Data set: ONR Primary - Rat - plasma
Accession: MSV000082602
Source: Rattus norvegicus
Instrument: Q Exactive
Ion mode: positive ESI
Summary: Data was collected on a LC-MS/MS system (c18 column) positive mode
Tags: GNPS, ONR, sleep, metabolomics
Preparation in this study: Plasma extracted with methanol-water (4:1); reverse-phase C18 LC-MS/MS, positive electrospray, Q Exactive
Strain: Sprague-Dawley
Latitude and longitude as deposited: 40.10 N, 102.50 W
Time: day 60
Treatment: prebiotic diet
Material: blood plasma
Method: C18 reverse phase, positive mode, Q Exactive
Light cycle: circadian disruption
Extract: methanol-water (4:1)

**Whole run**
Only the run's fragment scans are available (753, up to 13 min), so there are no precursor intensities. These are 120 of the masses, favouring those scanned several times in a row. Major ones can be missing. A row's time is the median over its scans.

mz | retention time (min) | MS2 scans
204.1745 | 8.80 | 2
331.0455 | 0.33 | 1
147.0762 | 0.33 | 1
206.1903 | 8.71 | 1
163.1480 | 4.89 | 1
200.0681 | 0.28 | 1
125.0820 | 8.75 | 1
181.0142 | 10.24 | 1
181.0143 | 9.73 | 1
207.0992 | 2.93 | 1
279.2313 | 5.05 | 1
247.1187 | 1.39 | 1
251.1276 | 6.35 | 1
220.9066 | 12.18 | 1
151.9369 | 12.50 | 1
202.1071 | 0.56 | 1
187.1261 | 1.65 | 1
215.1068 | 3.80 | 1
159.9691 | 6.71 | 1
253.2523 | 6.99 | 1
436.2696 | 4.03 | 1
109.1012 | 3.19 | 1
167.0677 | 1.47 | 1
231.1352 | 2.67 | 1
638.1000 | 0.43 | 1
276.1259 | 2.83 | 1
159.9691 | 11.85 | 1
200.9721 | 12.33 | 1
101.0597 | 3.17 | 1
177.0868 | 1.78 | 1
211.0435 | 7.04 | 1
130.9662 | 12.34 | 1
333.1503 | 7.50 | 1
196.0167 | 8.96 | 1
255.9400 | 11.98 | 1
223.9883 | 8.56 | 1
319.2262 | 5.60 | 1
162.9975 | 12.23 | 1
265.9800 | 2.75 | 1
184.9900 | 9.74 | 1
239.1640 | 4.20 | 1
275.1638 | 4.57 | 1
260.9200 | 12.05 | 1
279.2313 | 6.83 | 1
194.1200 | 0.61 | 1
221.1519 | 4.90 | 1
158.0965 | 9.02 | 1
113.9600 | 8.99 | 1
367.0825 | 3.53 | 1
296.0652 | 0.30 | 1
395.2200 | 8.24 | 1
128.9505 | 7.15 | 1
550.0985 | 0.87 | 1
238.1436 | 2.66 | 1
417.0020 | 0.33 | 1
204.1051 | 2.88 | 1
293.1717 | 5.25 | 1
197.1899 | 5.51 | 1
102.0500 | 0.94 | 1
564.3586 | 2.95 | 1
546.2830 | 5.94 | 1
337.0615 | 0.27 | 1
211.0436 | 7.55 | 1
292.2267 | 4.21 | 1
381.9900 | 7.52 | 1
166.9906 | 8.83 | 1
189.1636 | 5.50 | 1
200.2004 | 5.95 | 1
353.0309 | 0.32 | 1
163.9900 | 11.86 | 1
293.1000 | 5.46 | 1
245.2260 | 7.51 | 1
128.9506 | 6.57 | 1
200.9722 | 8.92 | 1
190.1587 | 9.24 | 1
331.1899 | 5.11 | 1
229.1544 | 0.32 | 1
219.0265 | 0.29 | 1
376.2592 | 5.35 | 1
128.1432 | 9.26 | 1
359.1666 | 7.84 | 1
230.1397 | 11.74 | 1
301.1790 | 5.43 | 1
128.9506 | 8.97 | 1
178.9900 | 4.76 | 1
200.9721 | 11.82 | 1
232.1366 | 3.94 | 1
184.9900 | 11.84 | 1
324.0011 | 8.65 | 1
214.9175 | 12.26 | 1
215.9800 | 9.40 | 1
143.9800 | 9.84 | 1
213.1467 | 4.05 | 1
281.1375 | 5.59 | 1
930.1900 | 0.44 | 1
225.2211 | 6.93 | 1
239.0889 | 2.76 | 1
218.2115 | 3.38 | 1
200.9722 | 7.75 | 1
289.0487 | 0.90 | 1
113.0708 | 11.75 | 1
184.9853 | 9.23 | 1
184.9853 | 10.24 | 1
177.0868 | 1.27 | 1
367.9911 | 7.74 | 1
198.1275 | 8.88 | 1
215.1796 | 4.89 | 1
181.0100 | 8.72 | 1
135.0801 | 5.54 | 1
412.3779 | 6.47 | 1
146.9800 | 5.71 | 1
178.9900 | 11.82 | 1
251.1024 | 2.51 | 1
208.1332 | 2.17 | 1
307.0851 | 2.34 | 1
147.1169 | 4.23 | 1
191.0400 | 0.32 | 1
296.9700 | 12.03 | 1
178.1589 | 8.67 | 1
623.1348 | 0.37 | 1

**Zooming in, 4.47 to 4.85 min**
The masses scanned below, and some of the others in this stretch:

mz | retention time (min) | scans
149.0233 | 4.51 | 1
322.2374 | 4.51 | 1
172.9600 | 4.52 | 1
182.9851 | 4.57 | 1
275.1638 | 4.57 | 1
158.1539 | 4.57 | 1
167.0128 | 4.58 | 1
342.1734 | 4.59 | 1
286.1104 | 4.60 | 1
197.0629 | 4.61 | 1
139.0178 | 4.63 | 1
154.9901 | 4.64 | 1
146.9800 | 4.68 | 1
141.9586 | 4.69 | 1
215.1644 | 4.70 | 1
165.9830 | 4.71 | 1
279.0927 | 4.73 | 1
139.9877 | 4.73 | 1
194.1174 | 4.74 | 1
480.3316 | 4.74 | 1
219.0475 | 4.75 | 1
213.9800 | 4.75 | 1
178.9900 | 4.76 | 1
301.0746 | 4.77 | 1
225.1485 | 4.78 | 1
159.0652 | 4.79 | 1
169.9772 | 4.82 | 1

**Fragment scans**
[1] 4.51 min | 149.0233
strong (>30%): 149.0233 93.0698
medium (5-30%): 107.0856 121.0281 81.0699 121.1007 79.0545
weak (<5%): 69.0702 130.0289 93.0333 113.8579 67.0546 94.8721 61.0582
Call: The ion is C8H5O3+. A better scan would help confirm this.

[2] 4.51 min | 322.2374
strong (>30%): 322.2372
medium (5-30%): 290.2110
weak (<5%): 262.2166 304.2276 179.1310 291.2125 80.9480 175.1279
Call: C19H32NO3+; most likely C19H31NO3 as [M+H]+. No structure assigned. Confidence 0.95.
Candidates for C19H31NO3 [M+H]+, with the chance of each: methyl 12-(5-hydroxy-6-methyl-2-pyridinyl)dodecanoate, COC(=O)CCCCCCCCCCCc1ccc(O)c(C)n1 (0.27); other (0.73)
Annotated peaks: 322.2372 = precursor; 304.2276 = C19H30NO2+ (loss of H2O); 290.2110 = C18H28NO2+ (loss of CH4O); 262.2166 = C17H28NO+ (loss of C2H4O2)

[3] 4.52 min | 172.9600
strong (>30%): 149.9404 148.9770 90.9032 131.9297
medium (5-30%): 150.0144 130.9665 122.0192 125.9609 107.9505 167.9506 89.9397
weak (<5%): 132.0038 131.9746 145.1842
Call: Likely inorganic or metal-containing ion. Confidence 0.80.

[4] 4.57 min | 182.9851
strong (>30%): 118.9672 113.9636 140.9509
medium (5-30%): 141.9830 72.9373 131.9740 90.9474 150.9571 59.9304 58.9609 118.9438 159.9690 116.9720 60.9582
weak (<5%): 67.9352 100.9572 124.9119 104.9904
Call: Likely inorganic or metal-containing ion. Confidence 0.80.

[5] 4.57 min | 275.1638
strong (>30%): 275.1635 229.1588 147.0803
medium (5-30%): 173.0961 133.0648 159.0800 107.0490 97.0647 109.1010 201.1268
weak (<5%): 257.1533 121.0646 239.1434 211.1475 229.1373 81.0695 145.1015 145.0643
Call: The ion is C17H23O3+. Confidence 1.00. Class: Prenol lipids.
Annotated peaks: 275.1635 = precursor; 257.1533 = C17H21O2+ (loss of H2O); 239.1434 = C17H19O+ (loss of 2 H2O); 229.1588 = C16H21O+ (loss of CH2O2); 211.1475 = C16H19+ (loss of CH2O2 + H2O); 201.1268 = C14H17O+ (loss of C3H6O2); 173.0961 = C12H13O+; 159.0800 = C11H11O+; 147.0803 = C10H11O+; 145.1015 = C11H13+; 145.0643 = C10H9O+; 133.0648 = C9H9O+; 121.0646 = C8H9O+; 109.1010 = C8H13+; 107.0490 = C7H7O+; 97.0647 = C6H9O+; 81.0695 = C6H9+

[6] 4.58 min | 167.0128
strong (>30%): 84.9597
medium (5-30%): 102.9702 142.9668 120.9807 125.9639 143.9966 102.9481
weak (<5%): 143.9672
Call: Likely inorganic or metal-containing ion. Confidence 0.80.

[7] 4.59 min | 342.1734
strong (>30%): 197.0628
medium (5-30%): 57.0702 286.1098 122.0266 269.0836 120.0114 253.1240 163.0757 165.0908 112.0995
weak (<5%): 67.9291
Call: C17H28NO4S+; most likely C17H27NO4S as [M+H]+. No structure assigned. Confidence 0.78. Class: Carboxylic acids and derivatives.
Candidates for C17H27NO4S [M+H]+, with the chance of each: CC(C)(C)c1cc(C(C)(C)C)c(SCC(N)C(=O)O)c(O)c1O (0.09); CC(C)(C)c1cc(O)c(C(C)(C)C)c(SCC(N)C(=O)O)c1O (in silico) (0.03); other (0.88)
Annotated peaks: 286.1098 = C13H20NO4S+ (loss of C4H8); 269.0836 = C13H17O4S+ (loss of C4H11N); 197.0628 = C10H13O2S+; 165.0908 = C10H13O2+; 163.0757 = C10H11O2+; 122.0266 = C3H8NO2S+; 120.0114 = C3H6NO2S+; 57.0702 = C4H9+

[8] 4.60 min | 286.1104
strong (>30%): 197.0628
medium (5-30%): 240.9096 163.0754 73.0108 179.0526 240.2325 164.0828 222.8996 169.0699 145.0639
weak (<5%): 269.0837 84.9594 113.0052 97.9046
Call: Ion formula probably C13H20NO4S+. A better scan would help confirm this. Confidence 0.82.
Annotated peaks: 269.0837 = C13H17O4S+ (loss of NH3); 197.0628 = C10H13O2S+ (loss of C3H7NO2); 179.0526 = C10H11OS+; 163.0754 = C10H11O2+; 145.0639 = C10H9O+; 113.0052 = C5H5OS+; 73.0108 = C3H5S+

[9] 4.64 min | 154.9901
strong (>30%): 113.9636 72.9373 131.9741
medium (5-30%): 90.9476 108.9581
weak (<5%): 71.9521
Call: Likely inorganic or metal-containing ion. Confidence 0.80.

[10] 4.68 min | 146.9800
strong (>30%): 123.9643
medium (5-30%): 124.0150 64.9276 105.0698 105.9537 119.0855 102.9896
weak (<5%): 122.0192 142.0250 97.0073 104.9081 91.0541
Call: No confident formula. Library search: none.

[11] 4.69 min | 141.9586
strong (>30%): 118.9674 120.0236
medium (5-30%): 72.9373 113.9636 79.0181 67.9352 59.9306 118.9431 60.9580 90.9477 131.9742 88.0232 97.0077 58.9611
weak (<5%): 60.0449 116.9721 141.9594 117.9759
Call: Likely inorganic or metal-containing ion. Confidence 0.80.

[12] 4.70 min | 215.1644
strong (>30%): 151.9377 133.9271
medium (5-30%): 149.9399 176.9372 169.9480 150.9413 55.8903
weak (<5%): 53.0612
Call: Likely inorganic or metal-containing ion. Confidence 0.80.

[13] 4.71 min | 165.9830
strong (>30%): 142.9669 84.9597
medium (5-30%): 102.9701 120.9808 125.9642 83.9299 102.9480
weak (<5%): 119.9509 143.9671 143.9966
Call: Likely inorganic or metal-containing ion. Confidence 0.80.

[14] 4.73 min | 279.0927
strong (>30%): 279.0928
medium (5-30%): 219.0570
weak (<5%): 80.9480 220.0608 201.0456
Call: Ion formula probably C18H16OP+.

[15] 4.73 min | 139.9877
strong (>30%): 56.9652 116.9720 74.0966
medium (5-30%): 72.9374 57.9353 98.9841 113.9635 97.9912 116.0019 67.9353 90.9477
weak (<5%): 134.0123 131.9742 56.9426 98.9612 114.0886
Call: Likely inorganic or metal-containing ion. Confidence 0.80.

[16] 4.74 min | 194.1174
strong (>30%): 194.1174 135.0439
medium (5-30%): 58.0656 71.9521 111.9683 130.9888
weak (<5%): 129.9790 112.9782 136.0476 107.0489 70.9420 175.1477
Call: C11H16NO2+; most likely C11H16NO2 as [M]+. No structure assigned. Confidence 0.81.
Candidates for C11H16NO2 [M]+, with the chance of each: (4-carboxyphenyl)methyl-trimethylazanium, C[N+](C)(C)Cc1ccc(C(=O)O)cc1 (0.48); (3-carboxyphenyl)methyl-trimethylazanium, C[N+](C)(C)Cc1cccc(C(=O)O)c1 (0.03); other (0.49)
Annotated peaks: 194.1174 = precursor; 135.0439 = C8H7O2+ (loss of C3H9N); 107.0489 = C7H7O+ (loss of C4H9NO); 58.0656 = C3H8N+

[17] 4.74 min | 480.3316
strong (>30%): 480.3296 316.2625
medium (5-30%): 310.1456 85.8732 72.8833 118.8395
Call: Ion formula probably C27H46NO6+. Confidence 0.84.
Annotated peaks: 480.3296 = precursor; 316.2625 = C21H34NO+

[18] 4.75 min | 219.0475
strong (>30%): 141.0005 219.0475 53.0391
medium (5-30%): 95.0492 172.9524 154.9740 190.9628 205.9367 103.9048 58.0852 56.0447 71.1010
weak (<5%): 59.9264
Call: [M+H]+ of C12H10O2S, probably Diphenylsulfone, O=S(=O)(c1ccccc1)c1ccccc1. Confidence 0.84. Class: Benzene and substituted derivatives. A better scan would help confirm this.
Candidates for C12H10O2S [M+H]+, with the chance of each: Diphenylsulfone, O=S(=O)(c1ccccc1)c1ccccc1 (0.84); other (0.16)
Annotated peaks: 219.0475 = precursor; 141.0005 = C6H5O2S+ (loss of C6H6); 95.0492 = C6H7O+; 53.0391 = C4H5+

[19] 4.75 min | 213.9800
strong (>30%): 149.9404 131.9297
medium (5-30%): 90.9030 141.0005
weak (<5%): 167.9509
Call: Likely inorganic or metal-containing ion. Confidence 0.80.

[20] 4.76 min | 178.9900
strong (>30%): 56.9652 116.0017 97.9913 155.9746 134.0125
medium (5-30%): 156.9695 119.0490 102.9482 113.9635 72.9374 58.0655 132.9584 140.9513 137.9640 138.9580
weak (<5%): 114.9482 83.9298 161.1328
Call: Likely inorganic or metal-containing ion. Confidence 0.80.

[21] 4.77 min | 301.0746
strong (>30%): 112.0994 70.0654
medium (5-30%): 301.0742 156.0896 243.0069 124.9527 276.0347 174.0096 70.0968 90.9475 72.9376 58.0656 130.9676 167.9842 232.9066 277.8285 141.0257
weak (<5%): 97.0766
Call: Low-mass fragments fit 70.0654 C4H8N+, 58.0656 C3H8N+. Often a marker: 70.0654 (proline immonium); isomers are possible. No confident formula. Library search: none.

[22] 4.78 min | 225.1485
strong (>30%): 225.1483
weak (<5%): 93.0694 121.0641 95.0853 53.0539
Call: C13H21O3+; most likely C13H20O3 as [M+H]+. No structure assigned. Confidence 0.70.
Candidates for C13H20O3 [M+H]+, with the chance of each: CCOC1(C)CC2OCC3=CCCCC32O1 (0.10); CCCCC1=C(CC2(C)OC2C)COC1=O (in silico) (0.06); other (0.84)
Annotated peaks: 225.1483 = precursor; 121.0641 = C8H9O+; 95.0853 = C7H11+; 93.0694 = C7H9+

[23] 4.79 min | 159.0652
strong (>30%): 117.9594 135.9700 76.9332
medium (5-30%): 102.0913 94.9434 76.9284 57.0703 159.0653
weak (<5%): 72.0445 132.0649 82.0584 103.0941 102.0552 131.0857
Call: Likely inorganic or metal-containing ion. Confidence 0.80.

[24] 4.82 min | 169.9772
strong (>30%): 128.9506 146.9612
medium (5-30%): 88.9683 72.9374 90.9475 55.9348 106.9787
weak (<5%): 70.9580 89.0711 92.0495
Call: Likely inorganic or metal-containing ion. Confidence 0.80.

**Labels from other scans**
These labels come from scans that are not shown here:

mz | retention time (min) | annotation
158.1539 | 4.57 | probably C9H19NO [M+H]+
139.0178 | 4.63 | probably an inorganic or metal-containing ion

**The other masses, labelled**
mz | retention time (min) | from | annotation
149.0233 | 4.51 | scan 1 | probably C8H5O3+
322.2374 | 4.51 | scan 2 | probably C19H31NO3 [M+H]+
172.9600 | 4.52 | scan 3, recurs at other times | probably an inorganic or metal-containing ion (perhaps background, or a peak's tail)
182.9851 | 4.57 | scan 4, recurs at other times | probably an inorganic or metal-containing ion (perhaps background, or a peak's tail)
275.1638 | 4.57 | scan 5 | C17H23O3+
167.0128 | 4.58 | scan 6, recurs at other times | probably an inorganic or metal-containing ion (perhaps background, or a peak's tail)
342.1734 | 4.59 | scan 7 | probably C17H27NO4S [M+H]+
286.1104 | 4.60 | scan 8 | tentatively C13H20NO4S+
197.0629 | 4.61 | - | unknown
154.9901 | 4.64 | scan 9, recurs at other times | probably an inorganic or metal-containing ion (perhaps background, or a peak's tail)
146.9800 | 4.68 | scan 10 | unknown
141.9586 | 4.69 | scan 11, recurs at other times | probably an inorganic or metal-containing ion (perhaps background, or a peak's tail)
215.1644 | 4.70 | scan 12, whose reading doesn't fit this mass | unknown
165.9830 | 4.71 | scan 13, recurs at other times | probably an inorganic or metal-containing ion (perhaps background, or a peak's tail)
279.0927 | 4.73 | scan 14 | tentatively C18H16OP+
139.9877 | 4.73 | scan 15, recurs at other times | probably an inorganic or metal-containing ion (perhaps background, or a peak's tail)
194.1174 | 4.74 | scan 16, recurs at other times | probably C11H16NO2 [M]+ (perhaps background, or a peak's tail)
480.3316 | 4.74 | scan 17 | tentatively C27H46NO6+
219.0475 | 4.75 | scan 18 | likely Diphenylsulfone, C12H10O2S [M+H]+, usually a lab contaminant
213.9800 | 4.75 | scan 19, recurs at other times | probably an inorganic or metal-containing ion (perhaps background, or a peak's tail)
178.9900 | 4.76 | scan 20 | probably an inorganic or metal-containing ion
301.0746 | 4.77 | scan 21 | unknown
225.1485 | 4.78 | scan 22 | probably C13H20O3 [M+H]+
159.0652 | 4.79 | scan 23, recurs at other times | probably an inorganic or metal-containing ion (perhaps background, or a peak's tail)
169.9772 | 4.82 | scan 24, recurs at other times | probably an inorganic or metal-containing ion (perhaps background, or a peak's tail)